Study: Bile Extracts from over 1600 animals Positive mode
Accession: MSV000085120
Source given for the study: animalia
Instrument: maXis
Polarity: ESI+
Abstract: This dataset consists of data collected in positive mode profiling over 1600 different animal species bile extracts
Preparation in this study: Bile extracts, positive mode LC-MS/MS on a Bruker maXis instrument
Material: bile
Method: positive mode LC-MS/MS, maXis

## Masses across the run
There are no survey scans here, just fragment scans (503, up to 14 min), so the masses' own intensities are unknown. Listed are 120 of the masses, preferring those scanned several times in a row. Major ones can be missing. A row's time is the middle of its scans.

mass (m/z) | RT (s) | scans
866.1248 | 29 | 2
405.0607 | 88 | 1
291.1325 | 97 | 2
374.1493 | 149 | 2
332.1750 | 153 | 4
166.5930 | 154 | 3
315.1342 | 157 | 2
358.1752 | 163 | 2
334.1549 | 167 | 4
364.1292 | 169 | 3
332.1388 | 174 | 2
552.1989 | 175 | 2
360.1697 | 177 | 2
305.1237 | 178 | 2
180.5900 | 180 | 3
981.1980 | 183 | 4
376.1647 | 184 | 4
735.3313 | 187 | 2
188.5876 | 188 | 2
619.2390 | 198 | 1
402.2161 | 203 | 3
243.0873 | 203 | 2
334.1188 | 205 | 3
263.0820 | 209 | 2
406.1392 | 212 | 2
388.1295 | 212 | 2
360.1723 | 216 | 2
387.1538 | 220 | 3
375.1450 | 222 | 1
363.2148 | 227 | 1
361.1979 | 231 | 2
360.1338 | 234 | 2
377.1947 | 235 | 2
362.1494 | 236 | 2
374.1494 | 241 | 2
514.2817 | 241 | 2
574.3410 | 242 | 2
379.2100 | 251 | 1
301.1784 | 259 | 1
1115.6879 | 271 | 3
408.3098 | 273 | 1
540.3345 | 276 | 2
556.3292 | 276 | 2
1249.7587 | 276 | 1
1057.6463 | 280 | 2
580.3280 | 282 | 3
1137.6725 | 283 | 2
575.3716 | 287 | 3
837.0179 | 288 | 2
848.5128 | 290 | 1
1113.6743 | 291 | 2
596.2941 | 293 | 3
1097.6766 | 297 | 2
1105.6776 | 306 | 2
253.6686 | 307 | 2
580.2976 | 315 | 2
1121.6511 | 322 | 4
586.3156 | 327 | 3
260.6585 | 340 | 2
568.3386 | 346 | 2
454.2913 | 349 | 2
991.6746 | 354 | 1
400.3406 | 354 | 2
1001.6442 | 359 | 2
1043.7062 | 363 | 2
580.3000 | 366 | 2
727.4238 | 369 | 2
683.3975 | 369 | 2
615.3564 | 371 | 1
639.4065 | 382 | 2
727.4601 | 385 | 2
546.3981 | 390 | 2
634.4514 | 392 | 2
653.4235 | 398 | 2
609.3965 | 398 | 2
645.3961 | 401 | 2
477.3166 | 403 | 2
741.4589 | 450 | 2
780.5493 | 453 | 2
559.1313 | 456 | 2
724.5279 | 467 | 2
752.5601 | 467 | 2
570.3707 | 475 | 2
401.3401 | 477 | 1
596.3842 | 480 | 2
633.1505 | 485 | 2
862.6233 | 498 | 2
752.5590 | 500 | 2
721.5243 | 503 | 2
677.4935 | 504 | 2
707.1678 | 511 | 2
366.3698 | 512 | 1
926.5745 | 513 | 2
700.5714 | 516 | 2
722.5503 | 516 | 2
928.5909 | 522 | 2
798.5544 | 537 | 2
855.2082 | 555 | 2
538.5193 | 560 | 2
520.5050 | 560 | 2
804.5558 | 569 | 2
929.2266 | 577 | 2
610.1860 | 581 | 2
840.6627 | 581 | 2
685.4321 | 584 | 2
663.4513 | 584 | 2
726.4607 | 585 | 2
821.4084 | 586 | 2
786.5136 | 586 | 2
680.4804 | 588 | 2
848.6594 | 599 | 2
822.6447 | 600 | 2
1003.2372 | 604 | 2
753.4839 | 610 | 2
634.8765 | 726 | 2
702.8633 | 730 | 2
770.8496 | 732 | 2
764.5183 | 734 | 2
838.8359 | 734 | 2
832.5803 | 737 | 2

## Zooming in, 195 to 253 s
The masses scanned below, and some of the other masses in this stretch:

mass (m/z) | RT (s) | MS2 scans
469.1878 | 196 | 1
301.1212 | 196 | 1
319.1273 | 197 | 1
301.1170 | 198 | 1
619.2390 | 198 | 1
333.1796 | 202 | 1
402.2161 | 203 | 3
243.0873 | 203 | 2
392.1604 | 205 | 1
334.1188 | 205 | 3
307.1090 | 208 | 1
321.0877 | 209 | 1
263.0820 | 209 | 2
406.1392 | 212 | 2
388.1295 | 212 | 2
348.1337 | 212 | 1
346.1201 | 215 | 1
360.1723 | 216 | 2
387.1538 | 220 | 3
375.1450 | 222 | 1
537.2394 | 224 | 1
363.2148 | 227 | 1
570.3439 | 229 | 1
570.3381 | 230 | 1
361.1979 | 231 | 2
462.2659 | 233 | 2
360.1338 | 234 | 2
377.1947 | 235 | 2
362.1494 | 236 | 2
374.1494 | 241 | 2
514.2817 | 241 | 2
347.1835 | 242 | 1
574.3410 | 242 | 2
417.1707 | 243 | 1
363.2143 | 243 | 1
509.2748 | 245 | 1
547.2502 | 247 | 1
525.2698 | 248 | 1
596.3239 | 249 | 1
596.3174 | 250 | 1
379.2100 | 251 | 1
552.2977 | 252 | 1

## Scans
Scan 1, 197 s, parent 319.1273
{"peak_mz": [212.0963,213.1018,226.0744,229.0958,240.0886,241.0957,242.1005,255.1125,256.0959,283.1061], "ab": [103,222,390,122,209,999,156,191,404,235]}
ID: Likely formula C16H18N2O5 ([M+H]+, ion C16H19N2O5+). Confidence 0.94.
Candidates for C16H18N2O5 [M+H]+, with the chance of each: C=CC1=C(C)C(O)(C=C2NC(=O)C(CCC(=O)O)=C2C)NC1=O 10%; C=CC1=C(C)C(=O)NC1(O)C=C1NC(=O)C(CCC(=O)O)=C1C 8%; C=CC1=C(C)C(=O)NC1=CC1(O)NC(=O)C(CCC(=O)O)=C1C 5%; none of these 77%
Fragment ions: 213.1018 = C13H13N2O+; 226.0744 = C13H10N2O2+•; 229.0958 = C13H13N2O2+ (C3H6O3 lost); 240.0886 = C14H12N2O2+•; 241.0957 = C14H13N2O2+ (C2H6O3 lost); 255.1125 = C15H15N2O2+ (CH2O2 + H2O lost); 256.0959 = C15H14NO3+ (CH5NO2 lost); 283.1061 = C16H15N2O3+ (2 H2O lost)

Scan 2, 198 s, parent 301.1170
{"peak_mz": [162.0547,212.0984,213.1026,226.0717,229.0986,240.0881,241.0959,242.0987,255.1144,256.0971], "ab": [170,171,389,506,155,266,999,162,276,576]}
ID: Elutes with scan 1, and the two masses fit one molecule, C16H18N2O5, as [M+H]+ there and [M+H-H2O]+ here. The ion is then C16H17N2O4+.
Fragment ions: 162.0547 = C9H8NO2+; 213.1026 = C13H13N2O+ (C3H4O3 lost); 229.0986 = C13H13N2O2+ (C3H4O2 lost); 240.0881 = C14H12N2O2+•; 241.0959 = C14H13N2O2+ (C2H4O2 lost); 255.1144 = C15H15N2O2+ (CH2O2 lost); 256.0971 = C15H14NO3+ (CH3NO lost)

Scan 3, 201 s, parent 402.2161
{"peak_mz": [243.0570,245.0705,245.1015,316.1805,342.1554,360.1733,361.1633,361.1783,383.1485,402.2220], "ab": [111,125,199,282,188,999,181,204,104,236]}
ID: Ion formula probably C25H28N3O2+. Confidence 0.52.
Fragment ions: 245.0705 = C16H9N2O+; 316.1805 = C21H22N3+ (C4H6O2 lost); 360.1733 = C22H22N3O2+ (C3H6 lost); 402.2220 = C25H28N3O2+ precursor

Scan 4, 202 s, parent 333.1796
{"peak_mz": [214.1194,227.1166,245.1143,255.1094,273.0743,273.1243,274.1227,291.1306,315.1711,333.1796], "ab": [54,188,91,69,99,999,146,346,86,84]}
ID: Likely formula C18H24N2O4 ([M+H]+, ion C18H25N2O4+). Confidence 0.79.
Fragment ions: 227.1166 = C14H15N2O+; 273.1243 = C15H17N2O3+ (C3H8O lost); 315.1711 = C18H23N2O3+ (H2O lost); 333.1796 = C18H25N2O4+ precursor

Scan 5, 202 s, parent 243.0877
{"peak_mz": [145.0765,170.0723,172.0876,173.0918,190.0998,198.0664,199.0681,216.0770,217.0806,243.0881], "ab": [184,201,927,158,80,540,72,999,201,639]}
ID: [M+H]+, C12H10N4O2, Cc1cc2nc3[nH]c(=O)[nH]c(=O)c3nc2cc1C, lumichrome [level 2].
Fragment ions: 145.0765 = C9H9N2+ (C3H2N2O2 lost); 172.0876 = C10H10N3+ (C2HNO2 lost); 198.0664 = C11H8N3O+ (CH3NO lost); 216.0770 = C11H10N3O2+ (HCN lost); 243.0881 = C12H11N4O2+ precursor

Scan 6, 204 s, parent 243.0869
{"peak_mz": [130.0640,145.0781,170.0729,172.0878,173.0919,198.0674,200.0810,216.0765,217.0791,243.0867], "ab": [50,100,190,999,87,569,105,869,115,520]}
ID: Neutral formula C12H10N4O2 ([M+H]+); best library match lumichrome, SMILES Cc1cc2nc3[nH]c(=O)[nH]c(=O)c3nc2cc1C.
Fragment ions: 130.0640 = C9H8N+; 172.0878 = C10H10N3+ (C2HNO2 lost); 198.0674 = C11H8N3O+ (CH3NO lost); 200.0810 = C11H10N3O+ (HNCO lost); 216.0765 = C11H10N3O2+ (HCN lost); 243.0867 = C12H11N4O2+ precursor

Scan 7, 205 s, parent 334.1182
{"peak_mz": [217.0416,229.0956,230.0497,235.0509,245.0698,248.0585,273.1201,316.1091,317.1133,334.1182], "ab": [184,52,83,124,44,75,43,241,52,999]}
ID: Likely formula C16H16FN3O4 ([M+H]+, ion C16H17FN3O4+). Confidence 0.93.
Candidates for C16H16FN3O4 [M+H]+, with the chance of each: O=CNCCNc1cc2c(cc1F)c(=O)c(C(=O)O)cn2C1CC1 (in silico) 11%; CCn1cc(C(=O)O)c(=O)c2cc(F)c(N3CCNC(=O)C3)cc21 4%; none of these 85%
Fragment ions: 217.0416 = C11H6FN2O2+; 229.0956 = C13H13N2O2+; 230.0497 = C12H7FN2O2+•; 245.0698 = C16H9N2O+; 316.1091 = C16H15FN3O3+ (H2O lost); 334.1182 = C16H17FN3O4+ precursor

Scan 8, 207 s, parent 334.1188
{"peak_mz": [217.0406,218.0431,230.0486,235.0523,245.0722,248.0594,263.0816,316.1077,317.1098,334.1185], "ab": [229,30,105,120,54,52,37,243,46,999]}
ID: Likely formula C16H16FN3O4 ([M+H]+, ion C16H17FN3O4+). Confidence 0.97.
Candidates for C16H16FN3O4 [M+H]+, with the chance of each: O=CNCCNc1cc2c(cc1F)c(=O)c(C(=O)O)cn2C1CC1 (in silico) 11%; CCn1cc(C(=O)O)c(=O)c2cc(F)c(N3CCNC(=O)C3)cc21 4%; none of these 85%
Fragment ions: 235.0523 = C11H8FN2O3+ (C5H9NO lost); 316.1077 = C16H15FN3O3+ (H2O lost); 334.1185 = C16H17FN3O4+ precursor

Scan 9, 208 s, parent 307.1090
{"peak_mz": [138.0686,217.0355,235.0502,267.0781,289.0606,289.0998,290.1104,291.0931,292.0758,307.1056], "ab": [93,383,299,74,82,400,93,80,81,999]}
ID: Neutral losses: H2O to 289.0998.

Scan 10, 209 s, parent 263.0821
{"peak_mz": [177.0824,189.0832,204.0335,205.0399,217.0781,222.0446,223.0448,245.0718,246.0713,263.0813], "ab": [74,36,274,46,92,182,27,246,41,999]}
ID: Likely formula C13H11FN2O3 ([M+H]+, ion C13H12FN2O3+). Confidence 0.99.
Candidates for C13H11FN2O3 [M+H]+, with the chance of each: Nc1cc2c(cc1F)c(=O)c(C(=O)O)cn2C1CC1 38%; none of these 62%
Fragment ions: 177.0824 = C10H10FN2+ (C3H2O3 lost); 189.0832 = C11H10FN2+ (C2H2O3 lost); 204.0335 = C10H5FN2O2+•; 205.0399 = C10H6FN2O2+ (C3H6O lost); 217.0781 = C12H10FN2O+ (CH2O2 lost); 222.0446 = C10H7FN2O3+•; 245.0718 = C13H10FN2O2+ (H2O lost); 263.0813 = C13H12FN2O3+ precursor

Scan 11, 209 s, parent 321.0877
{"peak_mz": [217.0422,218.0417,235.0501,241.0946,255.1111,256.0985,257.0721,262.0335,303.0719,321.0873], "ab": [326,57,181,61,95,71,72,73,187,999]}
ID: Tentatively Fenirofibrate, CC(C)(Oc1ccc(C(O)c2ccc(Cl)cc2)cc1)C(=O)O (C17H17ClO4, [M+H]+).

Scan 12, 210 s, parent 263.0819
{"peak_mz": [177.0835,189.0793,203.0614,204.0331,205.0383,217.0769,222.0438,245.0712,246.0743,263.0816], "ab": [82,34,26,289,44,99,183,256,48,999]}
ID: Likely formula C13H11FN2O3 ([M+H]+, ion C13H12FN2O3+). Confidence 0.99.
Candidates for C13H11FN2O3 [M+H]+, with the chance of each: Nc1cc2c(cc1F)c(=O)c(C(=O)O)cn2C1CC1 38%; none of these 62%
Fragment ions: 177.0835 = C10H10FN2+ (C3H2O3 lost); 203.0614 = C11H8FN2O+ (C2H4O2 lost); 204.0331 = C10H5FN2O2+•; 217.0769 = C12H10FN2O+ (CH2O2 lost); 222.0438 = C10H7FN2O3+•; 245.0712 = C13H10FN2O2+ (H2O lost); 263.0816 = C13H12FN2O3+ precursor

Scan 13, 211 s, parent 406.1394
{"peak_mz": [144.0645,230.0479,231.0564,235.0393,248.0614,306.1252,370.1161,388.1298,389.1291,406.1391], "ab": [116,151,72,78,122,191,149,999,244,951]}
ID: Ion formula probably C22H20N3O5+. Confidence 0.54.
Candidates for C22H19N3O5 [M+H]+, with the chance of each: COc1ccc2oc(=O)c(C(=O)Nc3c(C)n(C)n(-c4ccccc4)c3=O)cc2c1 15%; none of these 85%
Fragment ions: 144.0645 = C6H10NO3+; 370.1161 = C22H16N3O3+ (2 H2O lost); 388.1298 = C22H18N3O4+ (H2O lost); 406.1391 = C22H20N3O5+ precursor

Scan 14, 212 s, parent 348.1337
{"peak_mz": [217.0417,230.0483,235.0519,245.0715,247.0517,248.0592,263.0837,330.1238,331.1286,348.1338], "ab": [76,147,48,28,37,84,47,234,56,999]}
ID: Likely formula C17H18FN3O4 ([M+H]+, ion C17H19FN3O4+). Confidence 0.91. Likely class: Quinolines and derivatives.
Fragment ions: 217.0417 = C11H6FN2O2+; 247.0517 = C12H8FN2O3+; 263.0837 = C13H12FN2O3+ (C4H7NO lost); 330.1238 = C17H17FN3O3+ (H2O lost); 348.1338 = C17H19FN3O4+ precursor

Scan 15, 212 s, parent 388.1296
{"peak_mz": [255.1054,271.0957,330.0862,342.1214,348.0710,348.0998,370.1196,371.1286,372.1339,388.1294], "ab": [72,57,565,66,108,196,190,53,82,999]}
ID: Neutral losses: H2O to 370.1196.

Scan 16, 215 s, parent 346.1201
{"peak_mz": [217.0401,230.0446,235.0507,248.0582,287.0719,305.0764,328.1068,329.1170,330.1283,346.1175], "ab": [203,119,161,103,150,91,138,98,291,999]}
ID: Ion formula probably C17H17FN3O4+. A better scan would help confirm this. Confidence 0.90.
Fragment ions: 230.0446 = C12H8NO4+; 287.0719 = C16H12FO4+ (CH5N3 lost); 328.1068 = C17H15FN3O3+ (H2O lost); 329.1170 = C17H16FN3O3+•; 346.1175 = C17H17FN3O4+ precursor

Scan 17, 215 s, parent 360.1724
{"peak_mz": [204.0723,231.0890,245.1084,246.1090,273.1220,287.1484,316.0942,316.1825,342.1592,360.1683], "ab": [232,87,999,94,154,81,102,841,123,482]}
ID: Tentatively Enrofloxacin, CCN1CCN(c2cc3c(cc2F)c(=O)c(C(=O)O)cn3C2CC2)CC1 (C19H22FN3O3, [M+H]+). Confidence 0.58.
Candidates for C19H22FN3O3 [M+H]+, with the chance of each: Enrofloxacin, CCN1CCN(c2cc3c(cc2F)c(=O)c(C(=O)O)cn3C2CC2)CC1 58%; Grepafloxacin, Cc1c(F)c(N2CCNC(C)C2)cc2c1c(=O)c(C(=O)O)cn2C1CC1 32%; none of these 10%
Fragment ions: 273.1220 = C15H17N2O3+ (C4H6FN lost); 316.1825 = C18H23FN3O+ (CO2 lost); 342.1592 = C19H21FN3O2+ (H2O lost); 360.1683 = C19H23FN3O3+ precursor

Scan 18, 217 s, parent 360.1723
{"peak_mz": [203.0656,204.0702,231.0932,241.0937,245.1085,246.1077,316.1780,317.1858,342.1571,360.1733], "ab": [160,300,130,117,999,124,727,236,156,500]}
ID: Tentatively Enrofloxacin, CCN1CCN(c2cc3c(cc2F)c(=O)c(C(=O)O)cn3C2CC2)CC1 (C19H22FN3O3, [M+H]+).

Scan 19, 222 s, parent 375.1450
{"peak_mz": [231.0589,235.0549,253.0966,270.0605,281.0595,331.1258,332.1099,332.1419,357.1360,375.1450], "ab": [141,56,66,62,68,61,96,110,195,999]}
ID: Neutral losses: H2O to 357.1360, HNCO to 332.1419.

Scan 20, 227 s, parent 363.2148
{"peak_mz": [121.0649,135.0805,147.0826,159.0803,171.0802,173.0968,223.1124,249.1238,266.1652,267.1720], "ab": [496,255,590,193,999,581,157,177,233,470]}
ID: Level 2: 20beta-Dihydroprednisolone | C21H30O5 | [M+H]+ | CC12C=CC(=O)C=C1CCC1C2C(O)CC2(C)C1CCC2(O)C(O)CO.
Fragment ions: 121.0649 = C8H9O+; 135.0805 = C9H11O+; 159.0803 = C11H11O+; 171.0802 = C12H11O+; 173.0968 = C12H13O+; 266.1652 = C19H22O+•

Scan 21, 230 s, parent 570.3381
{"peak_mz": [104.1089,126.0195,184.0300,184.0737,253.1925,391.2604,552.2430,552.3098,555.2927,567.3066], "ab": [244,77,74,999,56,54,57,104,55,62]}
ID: A weak lead: LPC 18:1;O3, C26H52NO10P, [M+H]+. A better scan would help confirm this. Confidence 0.88.
Fragment ions: 126.0195 = C5H4NO3+; 184.0737 = C5H15NO4P+; 253.1925 = C12H30O3P+; 391.2604 = C20H40O5P+

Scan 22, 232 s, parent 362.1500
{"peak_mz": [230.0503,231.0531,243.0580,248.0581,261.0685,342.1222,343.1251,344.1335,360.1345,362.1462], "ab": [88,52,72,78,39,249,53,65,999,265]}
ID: Ion formula probably C18H21FN3O4+.

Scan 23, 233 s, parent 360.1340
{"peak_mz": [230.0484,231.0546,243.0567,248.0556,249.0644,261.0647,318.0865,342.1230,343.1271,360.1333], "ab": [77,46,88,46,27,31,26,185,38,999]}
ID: [M+H]+ of C18H18FN3O4; a weak lead is O=CN1CCN(c2cc3c(cc2F)c(=O)c(C(=O)O)cn3C2CC2)CC1 or something close to it. Confidence 0.52.
Candidates for C18H18FN3O4 [M+H]+, with the chance of each: O=CN1CCN(c2cc3c(cc2F)c(=O)c(C(=O)O)cn3C2CC2)CC1 27%; CN1CCN(c2cc3c(cc2F)c(=O)c(C(=O)O)cn3C2CC2)CC1=O 24%; O=C1CCN(c2cc3c(cc2F)c(=O)c(C(=O)O)cn3C2CC2)CCN1 9%; none of these 40%
Fragment ions: 249.0644 = C15H9N2O2+; 261.0647 = C16H9N2O2+; 318.0865 = C15H13FN3O4+ (C3H6 lost); 342.1230 = C18H17FN3O3+ (H2O lost); 360.1333 = C18H19FN3O4+ precursor

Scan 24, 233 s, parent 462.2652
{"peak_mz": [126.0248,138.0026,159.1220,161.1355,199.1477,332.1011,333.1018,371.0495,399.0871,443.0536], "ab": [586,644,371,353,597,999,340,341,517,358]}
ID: Ion formula probably C26H40NO4S+. A better scan would help confirm this.

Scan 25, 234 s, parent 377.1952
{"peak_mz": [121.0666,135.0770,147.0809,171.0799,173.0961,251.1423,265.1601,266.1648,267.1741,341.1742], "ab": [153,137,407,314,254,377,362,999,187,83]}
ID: Likely formula C21H28O6 ([M+H]+, ion C21H29O6+). Confidence 0.86.
Candidates for C21H28O6 [M+H]+, with the chance of each: CC12C=CC(=O)C=C1CCC1C2C(O)CC2(C)C1CCC2(O)C(=O)C(O)O 31%; 16alpha-Hydroxyprednisolone, CC12C=CC(=O)C=C1CCC1C2C(O)CC2(C)C1CC(O)C2(O)C(=O)CO 11%; CC12C=CC(=O)C=C1CCC1C2C(O)CC2(C)C(O)(C(=O)CO)CCC12O 4%; 6beta-hydroxyprednisolone, CC12C=CC(=O)C=C1C(O)CC1C2C(O)CC2(C)C1CCC2(O)C(=O)CO 4%; none of these 50%
Fragment ions: 147.0809 = C10H11O+; 171.0799 = C12H11O+; 173.0961 = C12H13O+; 251.1423 = C18H19O+; 265.1601 = C19H21O+; 266.1648 = C19H22O+•; 267.1741 = C19H23O+; 341.1742 = C21H25O4+ (2 H2O lost)

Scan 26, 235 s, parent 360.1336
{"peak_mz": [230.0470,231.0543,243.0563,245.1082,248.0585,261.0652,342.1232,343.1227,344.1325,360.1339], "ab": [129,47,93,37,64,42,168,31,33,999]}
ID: [M+H]+ of C18H18FN3O4; a weak lead is O=CN1CCN(c2cc3c(cc2F)c(=O)c(C(=O)O)cn3C2CC2)CC1 or something close to it. Confidence 0.52.
Candidates for C18H18FN3O4 [M+H]+, with the chance of each: O=CN1CCN(c2cc3c(cc2F)c(=O)c(C(=O)O)cn3C2CC2)CC1 27%; CN1CCN(c2cc3c(cc2F)c(=O)c(C(=O)O)cn3C2CC2)CC1=O 24%; O=C1CCN(c2cc3c(cc2F)c(=O)c(C(=O)O)cn3C2CC2)CCN1 9%; none of these 40%
Fragment ions: 342.1232 = C18H17FN3O3+ (H2O lost); 360.1339 = C18H19FN3O4+ precursor

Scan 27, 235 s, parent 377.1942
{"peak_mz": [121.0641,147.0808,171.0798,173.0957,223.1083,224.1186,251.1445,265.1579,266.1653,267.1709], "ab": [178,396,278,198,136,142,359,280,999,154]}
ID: Likely formula C21H28O6 ([M+H]+, ion C21H29O6+). Confidence 0.96.
Candidates for C21H28O6 [M+H]+, with the chance of each: CC12C=CC(=O)C=C1CCC1C2C(O)CC2(C)C1CCC2(O)C(=O)C(O)O 45%; 16alpha-Hydroxyprednisolone, CC12C=CC(=O)C=C1CCC1C2C(O)CC2(C)C1CC(O)C2(O)C(=O)CO 15%; 6beta-hydroxyprednisolone, CC12C=CC(=O)C=C1C(O)CC1C2C(O)CC2(C)C1CCC2(O)C(=O)CO 10%; CC12C=CC(=O)C=C1CCC1C2C(O)CC2(C)C(O)(C(=O)CO)CCC12O 8%; 16a-Hydroxyprednisolone, CC12C=CC(=O)C=C1CCC1C2C(O)CC2(C)C1CC(O)C2(O)CC(=O)O 3%; none of these 19%
Fragment ions: 121.0641 = C8H9O+; 147.0808 = C10H11O+; 171.0798 = C12H11O+; 173.0957 = C12H13O+; 224.1186 = C16H16O+•; 251.1445 = C18H19O+; 265.1579 = C19H21O+; 266.1653 = C19H22O+•

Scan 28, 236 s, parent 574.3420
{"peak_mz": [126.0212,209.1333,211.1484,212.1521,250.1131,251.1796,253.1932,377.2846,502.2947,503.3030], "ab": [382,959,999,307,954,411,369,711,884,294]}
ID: Likely formula C29H51NO8S ([M+H]+, ion C29H52NO8S+). Confidence 0.91.
Fragment ions: 126.0212 = C2H8NO3S+; 209.1333 = C16H17+; 211.1484 = C16H19+; 251.1796 = C19H23+; 502.2947 = C26H46O7S+•; 503.3030 = C26H47O7S+ (C3H5NO lost)

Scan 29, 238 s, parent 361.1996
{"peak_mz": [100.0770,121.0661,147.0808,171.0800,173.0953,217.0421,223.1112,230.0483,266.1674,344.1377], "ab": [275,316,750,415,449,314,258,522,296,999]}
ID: Ion formula C21H29O5+; adduct and structure open. Some main peaks are unassigned, so the spectrum may be mixed.

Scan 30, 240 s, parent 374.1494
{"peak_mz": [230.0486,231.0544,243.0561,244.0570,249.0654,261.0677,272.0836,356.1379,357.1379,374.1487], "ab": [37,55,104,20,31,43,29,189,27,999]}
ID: Likely formula C19H20FN3O4 ([M+H]+, ion C19H21FN3O4+). Confidence 0.89.
Candidates for C19H20FN3O4 [M+H]+, with the chance of each: N-acetylciprofloxacin, CC(=O)N1CCN(c2cc3c(cc2F)c(=O)c(C(=O)O)cn3C2CC2)CC1 25%; none of these 75%
Fragment ions: 230.0486 = C12H7FN2O2+•; 249.0654 = C12H10FN2O3+; 356.1379 = C19H19FN3O3+ (H2O lost); 374.1487 = C19H21FN3O4+ precursor

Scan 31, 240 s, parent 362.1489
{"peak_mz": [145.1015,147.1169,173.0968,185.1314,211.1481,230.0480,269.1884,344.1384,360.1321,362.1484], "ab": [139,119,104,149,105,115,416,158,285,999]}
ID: Neutral losses: H2O to 344.1384. Low-mass fragments fit 147.1169 C11H15+, 145.1015 C11H13+.

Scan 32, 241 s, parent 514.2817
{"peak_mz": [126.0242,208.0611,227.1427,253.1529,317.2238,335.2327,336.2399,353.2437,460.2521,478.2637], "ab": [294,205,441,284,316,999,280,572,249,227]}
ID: Tentatively 7-oxo-taurodeoxycholate, CC(CCC(=O)NCCS(=O)(=O)O)C1CCC2C3C(=O)CC4CC(O)CCC4(C)C3CC(O)C12C (C26H43NO7S, [M+H]+). Confidence 0.68.
Candidates for C26H43NO7S [M+H]+, with the chance of each: 7-oxo-taurodeoxycholate, CC(CCC(=O)NCCS(=O)(=O)O)C1CCC2C3C(=O)CC4CC(O)CCC4(C)C3CC(O)C12C 68%; none of these 32%
Fragment ions: 208.0611 = C10H10NO4+; 227.1427 = C16H19O+; 336.2399 = C16H34NO6+; 460.2521 = C26H38NO4S+ (3 H2O lost); 478.2637 = C26H40NO5S+ (2 H2O lost)

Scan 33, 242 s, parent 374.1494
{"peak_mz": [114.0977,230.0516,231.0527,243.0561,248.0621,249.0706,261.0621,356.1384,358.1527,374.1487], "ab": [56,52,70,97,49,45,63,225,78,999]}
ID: Tentatively N-acetylciprofloxacin, CC(=O)N1CCN(c2cc3c(cc2F)c(=O)c(C(=O)O)cn3C2CC2)CC1 (C19H20FN3O4, [M+H]+). Confidence 0.54.
Candidates for C19H20FN3O4 [M+H]+, with the chance of each: N-acetylciprofloxacin, CC(=O)N1CCN(c2cc3c(cc2F)c(=O)c(C(=O)O)cn3C2CC2)CC1 54%; none of these 46%
Fragment ions: 231.0527 = C12H9NO4+•; 248.0621 = C17H9FO+•; 249.0706 = C17H10FO+; 356.1384 = C19H19FN3O3+ (H2O lost); 374.1487 = C19H21FN3O4+ precursor

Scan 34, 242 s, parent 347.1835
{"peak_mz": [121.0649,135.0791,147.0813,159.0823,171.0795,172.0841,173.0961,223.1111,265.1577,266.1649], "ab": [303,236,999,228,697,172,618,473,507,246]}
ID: Ion formula probably C20H27O5+. A better scan would help confirm this. Confidence 0.81.
Fragment ions: 121.0649 = C8H9O+; 147.0813 = C10H11O+; 171.0795 = C12H11O+; 173.0961 = C12H13O+; 265.1577 = C19H21O+; 266.1649 = C19H22O+•

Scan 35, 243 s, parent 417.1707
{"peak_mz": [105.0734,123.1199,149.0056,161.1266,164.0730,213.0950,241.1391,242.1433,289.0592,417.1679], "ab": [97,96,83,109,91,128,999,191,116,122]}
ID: Neutral losses: C6H8O6 to 241.1391.

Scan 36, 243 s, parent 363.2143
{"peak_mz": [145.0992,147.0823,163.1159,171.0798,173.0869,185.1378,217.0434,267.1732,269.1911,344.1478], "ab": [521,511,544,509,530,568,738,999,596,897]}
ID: [M+H]+ of C21H30O5; a weak lead is Hydrocortisone, CC12CCC(=O)C=C1CCC1C2C(O)CC2(C)C1CCC2(O)C(=O)CO or something close to it.

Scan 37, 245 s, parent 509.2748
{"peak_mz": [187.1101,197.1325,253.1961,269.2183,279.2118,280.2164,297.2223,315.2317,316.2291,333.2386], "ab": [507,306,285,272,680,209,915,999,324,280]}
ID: Ion formula probably C27H41O9+. A better scan would help confirm this. Confidence 0.58.
Fragment ions: 197.1325 = C15H17+; 253.1961 = C19H25+; 279.2118 = C21H27+; 297.2223 = C21H29O+; 315.2317 = C21H31O2+

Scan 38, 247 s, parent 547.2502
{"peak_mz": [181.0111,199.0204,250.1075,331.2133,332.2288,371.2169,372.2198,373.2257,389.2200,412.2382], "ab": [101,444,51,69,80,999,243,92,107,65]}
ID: Ion formula probably C27H40NaO10+. Confidence 0.90.
Fragment ions: 181.0111 = C6H6NaO5+; 199.0204 = C6H8NaO6+; 331.2133 = C17H31O6+; 371.2169 = C21H32NaO4+

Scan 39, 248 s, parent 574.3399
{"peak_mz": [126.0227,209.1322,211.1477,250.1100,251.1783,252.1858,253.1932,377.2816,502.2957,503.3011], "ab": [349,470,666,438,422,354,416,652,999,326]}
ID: Likely formula C29H51NO8S ([M+H]+, ion C29H52NO8S+). Confidence 0.97.
Fragment ions: 126.0227 = C2H8NO3S+; 209.1322 = C16H17+; 211.1477 = C16H19+; 250.1100 = C10H20NO4S+; 251.1783 = C19H23+; 252.1858 = C19H24+•; 377.2816 = C27H37O+

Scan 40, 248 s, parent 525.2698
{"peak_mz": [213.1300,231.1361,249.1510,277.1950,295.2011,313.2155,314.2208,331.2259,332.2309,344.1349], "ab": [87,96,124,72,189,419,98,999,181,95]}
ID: Ion formula probably C27H41O10+. Confidence 0.56.
Fragment ions: 277.1950 = C21H25+; 313.2155 = C21H29O2+; 331.2259 = C21H31O3+

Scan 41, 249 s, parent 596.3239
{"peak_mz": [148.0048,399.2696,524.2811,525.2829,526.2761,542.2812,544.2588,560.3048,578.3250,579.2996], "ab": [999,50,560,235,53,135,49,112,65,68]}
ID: Likely formula C29H51NO8S ([M+Na]+, ion C29H51NNaO8S+). Confidence 0.93.
Fragment ions: 148.0048 = C2H7NNaO3S+; 579.2996 = C29H48NaO8S+ (NH3 lost)

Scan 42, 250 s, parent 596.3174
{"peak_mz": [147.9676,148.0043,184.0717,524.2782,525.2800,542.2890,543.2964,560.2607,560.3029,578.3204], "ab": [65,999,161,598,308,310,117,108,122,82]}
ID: [M+Na]+ of C29H51NO8S; a weak lead is CC(CCC(O)C(C)C(=O)NCCS(=O)(=O)O)C1CCC2C3C(O)CC4CC(O)CCC4(C)C3CC(O)C12C or something close to it. Confidence 0.65.
Fragment ions: 147.9676 = CH3NNaO4S+; 148.0043 = C2H7NNaO3S+

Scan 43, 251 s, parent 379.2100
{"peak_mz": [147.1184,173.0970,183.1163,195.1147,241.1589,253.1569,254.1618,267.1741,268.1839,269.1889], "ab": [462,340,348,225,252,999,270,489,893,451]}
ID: Likely formula C21H30O6 ([M+H]+, ion C21H31O6+). Confidence 0.76.
Candidates for C21H30O6 [M+H]+, with the chance of each: CC12CCC(=O)C=C1CCC1C2C(O)CC2(C)C1CCC2(O)C(=O)C(O)O 24%; 18-hydroxycortisol, CC12CCC(=O)C=C1CCC1C2C(O)CC2(CO)C1CCC2(O)C(=O)CO 7%; 6-beta-Hydroxycortisol, CC12CCC(=O)C=C1C(O)CC1C2C(O)CC2(C)C1CCC2(O)C(=O)CO 4%; none of these 65%
Fragment ions: 173.0970 = C12H13O+; 183.1163 = C14H15+; 241.1589 = C17H21O+; 253.1569 = C18H21O+; 267.1741 = C19H23O+; 268.1839 = C19H24O+•; 269.1889 = C19H25O+

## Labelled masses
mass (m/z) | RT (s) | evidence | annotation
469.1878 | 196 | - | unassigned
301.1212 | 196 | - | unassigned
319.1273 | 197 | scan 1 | probably C16H18N2O5 [M+H]+
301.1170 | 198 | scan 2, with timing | probably [M+H-H2O]+ of the molecule that gives 319.1273 (C16H18N2O5)
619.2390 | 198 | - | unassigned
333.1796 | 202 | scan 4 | probably C18H24N2O4 [M+H]+
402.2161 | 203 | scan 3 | tentatively C25H28N3O2+
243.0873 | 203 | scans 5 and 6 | putatively lumichrome, C12H10N4O2 [M+H]+
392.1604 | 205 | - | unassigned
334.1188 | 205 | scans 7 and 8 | probably C16H16FN3O4 [M+H]+
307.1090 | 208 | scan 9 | unassigned
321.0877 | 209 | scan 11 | tentatively Fenirofibrate, C17H17ClO4 [M+H]+
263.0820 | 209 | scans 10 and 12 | probably C13H11FN2O3 [M+H]+
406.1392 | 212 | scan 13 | tentatively C22H20N3O5+
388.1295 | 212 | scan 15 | unassigned
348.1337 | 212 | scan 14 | probably C17H18FN3O4 [M+H]+
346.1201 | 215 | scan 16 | tentatively C17H17FN3O4+
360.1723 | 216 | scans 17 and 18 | tentatively Enrofloxacin, C19H22FN3O3 [M+H]+
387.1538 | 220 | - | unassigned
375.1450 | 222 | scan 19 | unassigned
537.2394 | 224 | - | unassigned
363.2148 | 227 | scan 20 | putatively 20beta-Dihydroprednisolone, C21H30O5 [M+H]+
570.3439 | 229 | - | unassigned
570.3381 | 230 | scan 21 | tentatively LPC 18:1;O3, C26H52NO10P [M+H]+
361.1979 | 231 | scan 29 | probably C21H29O5+ (the spectrum may be mixed)
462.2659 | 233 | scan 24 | tentatively C26H40NO4S+
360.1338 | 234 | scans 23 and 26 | tentatively O=CN1CCN(c2cc3c(cc2F)c(=O)c(C(=O)O)cn3C2CC2)CC1 or an isomer, C18H18FN3O4 [M+H]+
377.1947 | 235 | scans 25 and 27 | probably C21H28O6 [M+H]+
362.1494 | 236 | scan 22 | tentatively C18H21FN3O4+
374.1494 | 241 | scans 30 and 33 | tentatively N-acetylciprofloxacin, C19H20FN3O4 [M+H]+
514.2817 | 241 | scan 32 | tentatively 7-oxo-taurodeoxycholate, C26H43NO7S [M+H]+
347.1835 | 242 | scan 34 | tentatively C20H27O5+
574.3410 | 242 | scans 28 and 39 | probably C29H51NO8S [M+H]+
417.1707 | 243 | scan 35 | unassigned
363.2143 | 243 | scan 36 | tentatively Hydrocortisone or an isomer, C21H30O5 [M+H]+
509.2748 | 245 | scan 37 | tentatively C27H41O9+
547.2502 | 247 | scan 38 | tentatively C27H40NaO10+
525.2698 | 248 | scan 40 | tentatively C27H41O10+
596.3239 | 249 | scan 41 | probably C29H51NO8S [M+Na]+
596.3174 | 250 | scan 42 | tentatively CC(CCC(O)C(C)C(=O)NCCS(=O)(=O)O)C1CCC2C3C(O)CC4CC(O)CCC4(C)C3CC(O)C12C or an isomer, C29H51NO8S [M+Na]+
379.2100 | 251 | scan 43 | probably C21H30O6 [M+H]+
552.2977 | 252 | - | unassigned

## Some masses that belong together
- At 197 s, 2 masses probably come from one molecule, C16H18N2O5: 319.1273 [M+H]+ and 301.1170 [M+H-H2O]+.